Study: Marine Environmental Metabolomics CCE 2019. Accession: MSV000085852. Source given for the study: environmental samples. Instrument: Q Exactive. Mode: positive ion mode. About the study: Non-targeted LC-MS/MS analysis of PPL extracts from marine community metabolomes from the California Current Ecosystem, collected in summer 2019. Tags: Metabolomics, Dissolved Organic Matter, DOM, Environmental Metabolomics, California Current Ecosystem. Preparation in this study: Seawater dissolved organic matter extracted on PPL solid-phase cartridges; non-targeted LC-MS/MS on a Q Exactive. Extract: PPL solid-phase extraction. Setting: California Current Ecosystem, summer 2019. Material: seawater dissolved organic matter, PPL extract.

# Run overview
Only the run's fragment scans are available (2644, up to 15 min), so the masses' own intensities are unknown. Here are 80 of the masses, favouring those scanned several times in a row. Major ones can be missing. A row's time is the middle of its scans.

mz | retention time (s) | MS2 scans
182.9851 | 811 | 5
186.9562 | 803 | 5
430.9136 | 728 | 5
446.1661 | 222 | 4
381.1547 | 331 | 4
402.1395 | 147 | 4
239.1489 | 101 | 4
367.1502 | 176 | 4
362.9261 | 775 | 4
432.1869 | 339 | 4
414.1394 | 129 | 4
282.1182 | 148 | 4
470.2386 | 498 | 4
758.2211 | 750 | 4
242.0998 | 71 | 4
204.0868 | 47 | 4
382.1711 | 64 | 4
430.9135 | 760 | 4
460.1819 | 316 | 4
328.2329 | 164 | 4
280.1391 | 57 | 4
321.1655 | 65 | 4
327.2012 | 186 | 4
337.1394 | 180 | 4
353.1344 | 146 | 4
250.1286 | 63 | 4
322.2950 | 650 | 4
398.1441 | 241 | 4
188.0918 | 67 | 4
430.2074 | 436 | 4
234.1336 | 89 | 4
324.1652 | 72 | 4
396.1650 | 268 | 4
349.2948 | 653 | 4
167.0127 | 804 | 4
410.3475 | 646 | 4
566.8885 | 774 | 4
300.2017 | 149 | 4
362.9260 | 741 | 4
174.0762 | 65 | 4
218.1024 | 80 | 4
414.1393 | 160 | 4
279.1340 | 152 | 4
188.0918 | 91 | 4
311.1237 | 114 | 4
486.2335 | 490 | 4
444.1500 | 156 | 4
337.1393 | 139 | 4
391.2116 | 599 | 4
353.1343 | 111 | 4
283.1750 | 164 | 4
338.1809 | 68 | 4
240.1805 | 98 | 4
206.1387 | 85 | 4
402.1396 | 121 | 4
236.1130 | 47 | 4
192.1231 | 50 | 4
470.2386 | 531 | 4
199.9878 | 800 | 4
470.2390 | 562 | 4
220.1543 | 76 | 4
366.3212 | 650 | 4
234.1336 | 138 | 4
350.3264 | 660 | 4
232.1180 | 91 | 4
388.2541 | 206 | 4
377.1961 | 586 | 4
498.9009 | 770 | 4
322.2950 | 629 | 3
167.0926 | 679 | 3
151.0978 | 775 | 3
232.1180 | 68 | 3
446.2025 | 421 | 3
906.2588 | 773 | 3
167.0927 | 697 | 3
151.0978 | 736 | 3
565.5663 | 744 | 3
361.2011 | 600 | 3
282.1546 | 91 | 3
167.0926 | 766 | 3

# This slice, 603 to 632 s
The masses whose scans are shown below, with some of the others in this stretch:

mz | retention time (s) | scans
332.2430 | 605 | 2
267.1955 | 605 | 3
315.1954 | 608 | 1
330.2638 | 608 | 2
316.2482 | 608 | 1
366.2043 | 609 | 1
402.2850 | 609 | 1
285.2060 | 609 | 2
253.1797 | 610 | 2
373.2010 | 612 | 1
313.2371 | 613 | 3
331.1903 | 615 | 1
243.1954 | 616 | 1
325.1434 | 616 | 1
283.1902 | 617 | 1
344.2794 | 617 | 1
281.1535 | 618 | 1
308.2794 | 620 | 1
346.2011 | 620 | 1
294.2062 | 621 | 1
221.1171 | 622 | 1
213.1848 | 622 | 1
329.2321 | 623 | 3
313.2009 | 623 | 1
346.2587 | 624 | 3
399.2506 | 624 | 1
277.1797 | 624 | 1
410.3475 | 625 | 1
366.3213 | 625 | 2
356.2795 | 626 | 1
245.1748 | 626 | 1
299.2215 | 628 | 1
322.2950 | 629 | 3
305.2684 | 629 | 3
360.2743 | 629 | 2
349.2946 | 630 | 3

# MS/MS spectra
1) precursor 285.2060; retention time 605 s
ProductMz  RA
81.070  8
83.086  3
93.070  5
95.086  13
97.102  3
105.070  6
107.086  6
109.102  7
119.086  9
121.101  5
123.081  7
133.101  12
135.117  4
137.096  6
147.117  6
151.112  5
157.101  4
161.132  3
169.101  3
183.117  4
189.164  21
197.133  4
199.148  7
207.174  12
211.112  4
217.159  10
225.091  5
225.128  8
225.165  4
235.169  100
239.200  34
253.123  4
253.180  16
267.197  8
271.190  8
Likely formula C16H28O4 ([M+H]+, ion C16H29O4+). Estimated probability 0.86.
Peak formulas, by exact mass: 81.070 = C6H9+; 93.070 = C7H9+; 95.086 = C7H11+; 105.070 = C8H9+; 107.086 = C8H11+; 109.102 = C8H13+; 119.086 = C9H11+; 121.101 = C9H13+; 123.081 = C8H11O+; 133.101 = C10H13+; 137.096 = C9H13O+; 147.117 = C11H15+; 151.112 = C10H15O+; 183.117 = C14H15+; 189.164 = C14H21+; 197.133 = C15H17+; 199.148 = C15H19+; 207.174 = C14H23O+ (C2H6O3 lost); 217.159 = C15H21O+; 235.169 = C15H23O2+; 253.180 = C15H25O3+ (CH4O lost); 267.197 = C16H27O3+ (H2O lost)

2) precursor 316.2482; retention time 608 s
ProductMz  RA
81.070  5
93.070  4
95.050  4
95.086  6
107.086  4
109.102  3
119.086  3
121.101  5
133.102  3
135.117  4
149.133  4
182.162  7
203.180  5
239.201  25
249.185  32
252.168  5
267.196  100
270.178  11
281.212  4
Likely formula C17H30O4 ([M+NH4]+, ion C17H34NO4+). Estimated probability 0.97.
Peak formulas, by exact mass: 81.070 = C6H9+; 93.070 = C7H9+; 95.050 = C6H7O+; 95.086 = C7H11+; 107.086 = C8H11+; 121.101 = C9H13+; 135.117 = C10H15+; 203.180 = C15H23+; 239.201 = C15H27O2+ (C2H7NO2 lost); 249.185 = C16H25O2+; 267.196 = C16H27O3+; 281.212 = C17H29O3+ (H2O + NH3 lost)

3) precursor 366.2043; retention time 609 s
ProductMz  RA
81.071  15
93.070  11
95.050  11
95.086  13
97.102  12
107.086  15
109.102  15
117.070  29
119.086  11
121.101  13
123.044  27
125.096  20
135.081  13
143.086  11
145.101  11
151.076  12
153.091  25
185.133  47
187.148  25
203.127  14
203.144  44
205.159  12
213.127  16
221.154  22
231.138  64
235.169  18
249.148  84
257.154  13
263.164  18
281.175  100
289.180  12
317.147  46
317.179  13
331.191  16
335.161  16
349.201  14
Small ions: 143.086 C11H11+, 135.081 C9H11O+, 125.096 C8H13O+, 123.044 C7H7O2+, 121.101 C9H13+, 119.086 C9H11+, 117.070 C9H9+, 109.102 C8H13+, 107.086 C8H11+, 97.102 C7H13+, 95.086 C7H11+, 95.050 C6H7O+, 93.070 C7H9+, 81.071 C6H9+.

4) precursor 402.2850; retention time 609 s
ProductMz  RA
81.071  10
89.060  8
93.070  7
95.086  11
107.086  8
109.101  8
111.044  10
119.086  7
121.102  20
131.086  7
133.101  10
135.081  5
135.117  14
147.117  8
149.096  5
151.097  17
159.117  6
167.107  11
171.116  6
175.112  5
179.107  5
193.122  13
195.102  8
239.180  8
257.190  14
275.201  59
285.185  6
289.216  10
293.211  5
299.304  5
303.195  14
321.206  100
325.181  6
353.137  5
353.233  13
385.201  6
Likely formula C21H36O6 ([M+NH4]+, ion C21H40NO6+). Estimated probability 0.97.
Peak formulas, by exact mass: 81.071 = C6H9+; 93.070 = C7H9+; 95.086 = C7H11+; 107.086 = C8H11+; 109.101 = C8H13+; 111.044 = C6H7O2+; 119.086 = C9H11+; 121.102 = C9H13+; 131.086 = C10H11+; 133.101 = C10H13+; 135.081 = C9H11O+; 135.117 = C10H15+; 147.117 = C11H15+; 149.096 = C10H13O+; 151.097 = C6H15O4+; 159.117 = C12H15+; 167.107 = C10H15O2+; 175.112 = C12H15O+; 179.107 = C11H15O2+; 193.122 = C12H17O2+; 195.102 = C11H15O3+; 239.180 = C18H23+; 257.190 = C18H25O+; 275.201 = C18H27O2+; 285.185 = C19H25O2+; 321.206 = C19H29O4+; 353.233 = C20H33O5+

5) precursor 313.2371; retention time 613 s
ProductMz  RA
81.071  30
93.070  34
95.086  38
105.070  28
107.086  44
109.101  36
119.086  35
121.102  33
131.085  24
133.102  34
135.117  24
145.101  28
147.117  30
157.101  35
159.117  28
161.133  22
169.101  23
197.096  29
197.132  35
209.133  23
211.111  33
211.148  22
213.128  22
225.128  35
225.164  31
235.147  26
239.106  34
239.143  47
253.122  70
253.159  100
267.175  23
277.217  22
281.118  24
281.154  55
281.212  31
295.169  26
Likely formula C18H32O4 ([M+H]+, ion C18H33O4+). Estimated probability 0.77.
Peak formulas, by exact mass: 81.071 = C6H9+; 93.070 = C7H9+; 95.086 = C7H11+; 105.070 = C8H9+; 107.086 = C8H11+; 109.101 = C8H13+; 119.086 = C9H11+; 121.102 = C9H13+; 131.085 = C10H11+; 133.102 = C10H13+; 135.117 = C10H15+; 145.101 = C11H13+; 147.117 = C11H15+; 157.101 = C12H13+; 159.117 = C12H15+; 161.133 = C12H17+; 169.101 = C13H13+; 197.132 = C15H17+; 211.148 = C16H19+; 225.164 = C17H21+; 277.217 = C18H29O2+ (2 H2O lost); 281.212 = C17H29O3+ (CH4O lost)

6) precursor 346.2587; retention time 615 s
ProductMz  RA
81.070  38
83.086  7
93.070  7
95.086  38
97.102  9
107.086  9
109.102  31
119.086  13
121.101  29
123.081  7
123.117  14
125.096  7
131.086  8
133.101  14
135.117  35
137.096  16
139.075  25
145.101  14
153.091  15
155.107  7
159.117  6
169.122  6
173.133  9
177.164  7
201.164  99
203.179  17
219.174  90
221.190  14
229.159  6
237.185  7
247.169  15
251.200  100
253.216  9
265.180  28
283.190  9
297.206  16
Likely formula C18H32O5 ([M+NH4]+, ion C18H36NO5+). Estimated probability 0.99.
Peak formulas, by exact mass: 81.070 = C6H9+; 83.086 = C6H11+; 93.070 = C7H9+; 95.086 = C7H11+; 97.102 = C7H13+; 107.086 = C8H11+; 109.102 = C8H13+; 119.086 = C9H11+; 121.101 = C9H13+; 123.081 = C8H11O+; 123.117 = C9H15+; 125.096 = C8H13O+; 131.086 = C10H11+; 133.101 = C10H13+; 135.117 = C10H15+; 137.096 = C9H13O+; 139.075 = C8H11O2+; 145.101 = C11H13+; 153.091 = C9H13O2+; 155.107 = C9H15O2+; 159.117 = C12H15+; 169.122 = C10H17O2+; 173.133 = C13H17+; 177.164 = C13H21+; 201.164 = C15H21+; 203.179 = C15H23+; 219.174 = C15H23O+; 221.190 = C15H25O+; 229.159 = C16H21O+; 247.169 = C16H23O2+; 297.206 = C17H29O4+

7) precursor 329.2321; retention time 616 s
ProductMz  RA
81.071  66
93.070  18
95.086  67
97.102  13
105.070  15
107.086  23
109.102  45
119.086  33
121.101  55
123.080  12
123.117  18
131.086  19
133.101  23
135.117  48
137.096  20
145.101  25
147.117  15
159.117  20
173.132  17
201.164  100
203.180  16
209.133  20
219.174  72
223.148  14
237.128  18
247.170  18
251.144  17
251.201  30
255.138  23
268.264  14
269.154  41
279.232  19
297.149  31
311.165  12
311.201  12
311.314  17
Appears at about the same time as scan 6, and together they fit one molecule, C18H32O5, as [M+NH4]+ there and [M+H]+ here. That would make the ion C18H33O5+.
Peak formulas, by exact mass: 81.071 = C6H9+; 93.070 = C7H9+; 95.086 = C7H11+; 97.102 = C7H13+; 105.070 = C8H9+; 107.086 = C8H11+; 109.102 = C8H13+; 119.086 = C9H11+; 121.101 = C9H13+; 123.080 = C8H11O+; 123.117 = C9H15+; 131.086 = C10H11+; 133.101 = C10H13+; 135.117 = C10H15+; 137.096 = C9H13O+; 145.101 = C11H13+; 147.117 = C11H15+; 159.117 = C12H15+; 173.132 = C13H17+; 201.164 = C15H21+; 203.180 = C15H23+; 219.174 = C15H23O+; 247.170 = C16H23O2+; 251.201 = C16H27O2+ (C2H6O3 lost)

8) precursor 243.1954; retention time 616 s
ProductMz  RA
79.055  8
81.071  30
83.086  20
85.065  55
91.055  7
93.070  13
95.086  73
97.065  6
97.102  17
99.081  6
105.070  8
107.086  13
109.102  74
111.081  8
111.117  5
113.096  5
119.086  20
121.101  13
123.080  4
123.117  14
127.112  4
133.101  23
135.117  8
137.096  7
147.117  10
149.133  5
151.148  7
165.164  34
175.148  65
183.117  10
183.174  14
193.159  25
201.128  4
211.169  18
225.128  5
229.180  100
Ion formula C14H27O3+; adduct and structure open. Estimated probability 1.00.
Peak formulas, by exact mass: 79.055 = C6H7+; 81.071 = C6H9+; 83.086 = C6H11+; 85.065 = C5H9O+; 91.055 = C7H7+; 93.070 = C7H9+; 95.086 = C7H11+; 97.065 = C6H9O+; 97.102 = C7H13+; 99.081 = C6H11O+; 105.070 = C8H9+; 107.086 = C8H11+; 109.102 = C8H13+; 111.081 = C7H11O+; 111.117 = C8H15+; 113.096 = C7H13O+; 119.086 = C9H11+; 121.101 = C9H13+; 123.080 = C8H11O+; 123.117 = C9H15+; 133.101 = C10H13+; 147.117 = C11H15+; 149.133 = C11H17+; 151.148 = C11H19+ (C3H8O3 lost); 165.164 = C12H21+ (C2H6O3 lost); 175.148 = C13H19+; 183.174 = C12H23O+ (C2H4O2 lost); 193.159 = C13H21O+; 211.169 = C13H23O2+ (CH4O lost); 229.180 = C13H25O3+ (CH2 lost)

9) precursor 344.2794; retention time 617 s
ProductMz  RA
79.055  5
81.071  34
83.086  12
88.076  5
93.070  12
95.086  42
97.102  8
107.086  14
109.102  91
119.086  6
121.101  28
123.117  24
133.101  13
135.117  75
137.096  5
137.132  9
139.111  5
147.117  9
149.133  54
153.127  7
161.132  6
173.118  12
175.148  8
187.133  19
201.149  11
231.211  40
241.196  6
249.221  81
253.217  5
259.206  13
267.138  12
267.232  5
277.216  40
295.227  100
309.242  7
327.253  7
Likely formula C19H34O4 ([M+NH4]+, ion C19H38NO4+). Estimated probability 0.99.
Peak formulas, by exact mass: 79.055 = C6H7+; 81.071 = C6H9+; 83.086 = C6H11+; 93.070 = C7H9+; 95.086 = C7H11+; 97.102 = C7H13+; 107.086 = C8H11+; 109.102 = C8H13+; 119.086 = C9H11+; 121.101 = C9H13+; 123.117 = C9H15+; 133.101 = C10H13+; 135.117 = C10H15+; 137.096 = C9H13O+; 137.132 = C10H17+; 139.111 = C9H15O+; 147.117 = C11H15+; 149.133 = C11H17+; 153.127 = C10H17O+; 161.132 = C12H17+; 173.118 = C9H17O3+; 175.148 = C13H19+; 187.133 = C10H19O3+; 201.149 = C11H21O3+; 231.211 = C17H27+; 241.196 = C18H25+; 249.221 = C17H29O+; 253.217 = C16H29O2+ (C3H9NO2 lost); 259.206 = C18H27O+; 267.232 = C17H31O2+ (C2H7NO2 lost); 277.216 = C18H29O2+

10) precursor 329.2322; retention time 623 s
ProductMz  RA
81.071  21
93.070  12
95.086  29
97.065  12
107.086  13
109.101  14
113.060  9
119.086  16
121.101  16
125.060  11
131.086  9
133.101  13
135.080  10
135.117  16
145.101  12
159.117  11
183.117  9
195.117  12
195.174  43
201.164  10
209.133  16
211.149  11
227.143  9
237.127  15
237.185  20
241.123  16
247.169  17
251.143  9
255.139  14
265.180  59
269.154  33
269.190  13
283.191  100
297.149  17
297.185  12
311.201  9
Appears at about the same time as scan 6, and the two masses fit one molecule, C18H32O5, as [M+NH4]+ there and [M+H]+ here. The ion is then C18H33O5+.
Peak formulas, by exact mass: 81.071 = C6H9+; 93.070 = C7H9+; 95.086 = C7H11+; 97.065 = C6H9O+; 107.086 = C8H11+; 109.101 = C8H13+; 113.060 = C6H9O2+; 119.086 = C9H11+; 121.101 = C9H13+; 125.060 = C7H9O2+; 131.086 = C10H11+; 133.101 = C10H13+; 135.080 = C9H11O+; 135.117 = C10H15+; 145.101 = C11H13+; 159.117 = C12H15+; 195.174 = C13H23O+; 201.164 = C15H21+; 211.149 = C16H19+; 237.185 = C15H25O2+ (C3H8O3 lost); 247.169 = C16H23O2+; 283.191 = C16H27O4+ (C2H6O lost)

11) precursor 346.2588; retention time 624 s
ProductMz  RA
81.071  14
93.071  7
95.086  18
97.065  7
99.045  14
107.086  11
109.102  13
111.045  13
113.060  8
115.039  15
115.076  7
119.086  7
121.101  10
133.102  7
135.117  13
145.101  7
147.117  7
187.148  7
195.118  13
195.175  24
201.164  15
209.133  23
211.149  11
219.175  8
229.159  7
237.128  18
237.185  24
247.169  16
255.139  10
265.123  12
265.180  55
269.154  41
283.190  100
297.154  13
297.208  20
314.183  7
Likely formula C18H32O5 ([M+NH4]+, ion C18H36NO5+). Estimated probability 0.85.
Peak formulas, by exact mass: 81.071 = C6H9+; 93.071 = C7H9+; 95.086 = C7H11+; 97.065 = C6H9O+; 99.045 = C5H7O2+; 107.086 = C8H11+; 109.102 = C8H13+; 111.045 = C6H7O2+; 113.060 = C6H9O2+; 115.039 = C5H7O3+; 115.076 = C6H11O2+; 119.086 = C9H11+; 121.101 = C9H13+; 133.102 = C10H13+; 135.117 = C10H15+; 145.101 = C11H13+; 147.117 = C11H15+; 187.148 = C14H19+; 195.175 = C13H23O+; 201.164 = C15H21+; 219.175 = C15H23O+; 229.159 = C16H21O+; 283.190 = C16H27O4+

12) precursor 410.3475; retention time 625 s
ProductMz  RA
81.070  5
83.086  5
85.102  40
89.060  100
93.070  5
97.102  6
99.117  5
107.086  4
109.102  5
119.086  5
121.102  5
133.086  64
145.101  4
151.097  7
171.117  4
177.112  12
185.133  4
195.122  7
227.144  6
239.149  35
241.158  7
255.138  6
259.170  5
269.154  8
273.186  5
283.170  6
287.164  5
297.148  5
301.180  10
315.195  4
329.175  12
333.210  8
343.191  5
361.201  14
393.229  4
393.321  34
[M+NH4]+ of C21H44O6; a weak lead is 2-[2-[2-[2-(2-undecoxyethoxy)ethoxy]ethoxy]ethoxy]ethanol, CCCCCCCCCCCOCCOCCOCCOCCOCCO or something close to it. Estimated probability 0.51.
Peak formulas, by exact mass: 81.070 = C6H9+; 83.086 = C6H11+; 85.102 = C6H13+; 93.070 = C7H9+; 97.102 = C7H13+; 99.117 = C7H15+; 107.086 = C8H11+; 109.102 = C8H13+; 119.086 = C9H11+; 121.102 = C9H13+; 145.101 = C11H13+; 151.097 = C6H15O4+; 185.133 = C14H17+; 393.321 = C21H45O6+ (NH3 lost)

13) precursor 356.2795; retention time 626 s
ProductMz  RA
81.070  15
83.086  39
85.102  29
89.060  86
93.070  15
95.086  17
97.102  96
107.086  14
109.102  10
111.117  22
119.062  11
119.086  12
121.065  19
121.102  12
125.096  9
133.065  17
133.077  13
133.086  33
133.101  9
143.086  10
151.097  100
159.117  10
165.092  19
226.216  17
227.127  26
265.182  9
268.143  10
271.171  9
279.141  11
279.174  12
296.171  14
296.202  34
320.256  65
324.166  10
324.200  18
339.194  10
Ion formula C20H38NO4+; adduct and structure open. Estimated probability 0.99.
Peak formulas, by exact mass: 81.070 = C6H9+; 83.086 = C6H11+; 85.102 = C6H13+; 93.070 = C7H9+; 95.086 = C7H11+; 97.102 = C7H13+; 107.086 = C8H11+; 109.102 = C8H13+; 111.117 = C8H15+; 119.086 = C9H11+; 121.065 = C8H9O+; 121.102 = C9H13+; 125.096 = C8H13O+; 133.065 = C9H9O+; 133.101 = C10H13+; 143.086 = C11H11+; 151.097 = C6H15O4+; 159.117 = C12H15+; 165.092 = C10H13O2+

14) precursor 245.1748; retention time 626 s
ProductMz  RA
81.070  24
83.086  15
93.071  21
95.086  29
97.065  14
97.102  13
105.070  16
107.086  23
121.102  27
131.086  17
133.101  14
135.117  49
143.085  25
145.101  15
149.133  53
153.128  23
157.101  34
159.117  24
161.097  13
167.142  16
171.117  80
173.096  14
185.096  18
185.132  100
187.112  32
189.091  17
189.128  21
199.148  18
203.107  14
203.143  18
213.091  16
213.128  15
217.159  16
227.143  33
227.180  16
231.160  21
Ion formula C13H25O4+; adduct and structure open. Estimated probability 0.99.
Peak formulas, by exact mass: 81.070 = C6H9+; 83.086 = C6H11+; 93.071 = C7H9+; 95.086 = C7H11+; 97.065 = C6H9O+; 97.102 = C7H13+; 105.070 = C8H9+; 107.086 = C8H11+; 121.102 = C9H13+; 131.086 = C10H11+; 133.101 = C10H13+; 135.117 = C10H15+; 143.085 = C11H11+; 145.101 = C11H13+; 149.133 = C11H17+; 153.128 = C10H17O+ (C3H8O3 lost); 157.101 = C12H13+; 159.117 = C12H15+; 161.097 = C11H13O+; 231.160 = C12H23O4+ (CH2 lost)

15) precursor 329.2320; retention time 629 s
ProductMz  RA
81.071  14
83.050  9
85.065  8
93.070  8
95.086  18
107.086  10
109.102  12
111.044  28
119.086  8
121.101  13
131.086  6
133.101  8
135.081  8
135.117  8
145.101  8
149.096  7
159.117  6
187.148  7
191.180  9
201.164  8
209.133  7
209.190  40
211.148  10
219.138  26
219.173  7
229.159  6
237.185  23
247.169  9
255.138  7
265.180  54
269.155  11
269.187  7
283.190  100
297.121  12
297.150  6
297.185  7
This mass peaks at the same time as that of scan 6, and together they fit one molecule, C18H32O5, as [M+NH4]+ there and [M+H]+ here. So this ion is probably C18H33O5+.
Peak formulas, by exact mass: 81.071 = C6H9+; 83.050 = C5H7O+; 85.065 = C5H9O+; 93.070 = C7H9+; 95.086 = C7H11+; 107.086 = C8H11+; 109.102 = C8H13+; 111.044 = C6H7O2+; 119.086 = C9H11+; 121.101 = C9H13+; 131.086 = C10H11+; 133.101 = C10H13+; 135.081 = C9H11O+; 135.117 = C10H15+; 145.101 = C11H13+; 149.096 = C10H13O+; 159.117 = C12H15+; 191.180 = C14H23+; 201.164 = C15H21+; 209.190 = C14H25O+; 211.148 = C16H19+; 283.190 = C16H27O4+ (C2H6O lost)

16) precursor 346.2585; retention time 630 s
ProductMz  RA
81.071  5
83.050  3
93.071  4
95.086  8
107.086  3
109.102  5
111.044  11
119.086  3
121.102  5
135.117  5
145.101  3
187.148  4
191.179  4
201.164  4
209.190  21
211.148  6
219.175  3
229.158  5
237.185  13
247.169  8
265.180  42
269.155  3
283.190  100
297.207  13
Likely formula C18H32O5 ([M+NH4]+, ion C18H36NO5+). Estimated probability 0.99.
Peak formulas, by exact mass: 81.071 = C6H9+; 95.086 = C7H11+; 109.102 = C8H13+; 111.044 = C6H7O2+; 121.102 = C9H13+; 135.117 = C10H15+; 201.164 = C15H21+; 209.190 = C14H25O+; 237.185 = C15H25O2+; 247.169 = C16H23O2+; 265.180 = C16H25O3+; 283.190 = C16H27O4+; 297.207 = C17H29O4+

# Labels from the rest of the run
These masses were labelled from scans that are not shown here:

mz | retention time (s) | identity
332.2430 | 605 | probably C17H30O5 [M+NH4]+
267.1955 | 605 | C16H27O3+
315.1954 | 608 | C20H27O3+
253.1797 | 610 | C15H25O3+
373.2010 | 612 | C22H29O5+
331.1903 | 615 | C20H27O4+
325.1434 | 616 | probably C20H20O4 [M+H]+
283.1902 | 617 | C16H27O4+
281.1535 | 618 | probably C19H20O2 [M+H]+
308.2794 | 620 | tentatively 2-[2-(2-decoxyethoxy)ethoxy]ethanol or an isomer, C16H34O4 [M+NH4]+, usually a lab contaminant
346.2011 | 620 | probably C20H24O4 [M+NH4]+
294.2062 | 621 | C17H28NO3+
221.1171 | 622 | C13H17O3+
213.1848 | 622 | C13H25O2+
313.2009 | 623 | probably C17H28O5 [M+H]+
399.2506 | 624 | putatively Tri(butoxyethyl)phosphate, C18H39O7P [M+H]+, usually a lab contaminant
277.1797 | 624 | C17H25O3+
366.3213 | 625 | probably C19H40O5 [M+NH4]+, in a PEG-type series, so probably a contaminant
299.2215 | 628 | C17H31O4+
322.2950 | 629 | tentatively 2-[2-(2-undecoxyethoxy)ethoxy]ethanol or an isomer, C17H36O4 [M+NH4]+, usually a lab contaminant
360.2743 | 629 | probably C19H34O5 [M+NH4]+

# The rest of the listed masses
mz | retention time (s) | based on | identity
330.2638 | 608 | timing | probably [M+NH4]+ of the molecule that gives 313.2371 (C18H32O4)
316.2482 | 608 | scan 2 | probably C17H30O4 [M+NH4]+
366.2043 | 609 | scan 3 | unknown
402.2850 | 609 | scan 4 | probably C21H36O6 [M+NH4]+
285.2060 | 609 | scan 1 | probably C16H28O4 [M+H]+
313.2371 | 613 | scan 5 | probably C18H32O4 [M+H]+
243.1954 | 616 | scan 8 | C14H27O3+
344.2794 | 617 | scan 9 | probably C19H34O4 [M+NH4]+
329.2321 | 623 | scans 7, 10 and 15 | probably C18H32O5 [M+H]+
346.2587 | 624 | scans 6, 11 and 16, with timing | probably [M+NH4]+ of the molecule that gives 329.2321 (C18H32O5)
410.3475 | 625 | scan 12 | tentatively 2-[2-[2-[2-(2-undecoxyethoxy)ethoxy]ethoxy]ethoxy]ethanol or an isomer, C21H44O6 [M+NH4]+, usually a lab contaminant
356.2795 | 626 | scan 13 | C20H38NO4+
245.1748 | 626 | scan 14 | C13H25O4+
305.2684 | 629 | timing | probably [M+H]+ of the molecule that gives 322.2950 (tentatively 2-[2-(2-undecoxyethoxy)ethoxy]ethanol or an isomer), usually a lab contaminant
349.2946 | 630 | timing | probably [M+H]+ of the molecule that gives 366.3213 (C19H40O5), in a PEG-type series, so probably a contaminant

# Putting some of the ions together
- At 613 s, 2 masses probably come from one molecule, C18H32O4: 313.2371 [M+H]+ and 330.2638 [M+NH4]+.
- At 623 s, 2 masses probably come from one molecule, C18H32O5: 329.2321 [M+H]+ and 346.2587 [M+NH4]+.
- At 625 s, 2 masses probably come from one molecule, C19H40O5, in a PEG-type series, so probably a contaminant: 366.3213 [M+NH4]+ and 349.2946 [M+H]+.
- At 629 s, 2 masses probably come from one molecule, tentatively 2-[2-(2-undecoxyethoxy)ethoxy]ethanol or an isomer (C17H36O4), usually a lab contaminant: 322.2950 [M+NH4]+ and 305.2684 [M+H]+.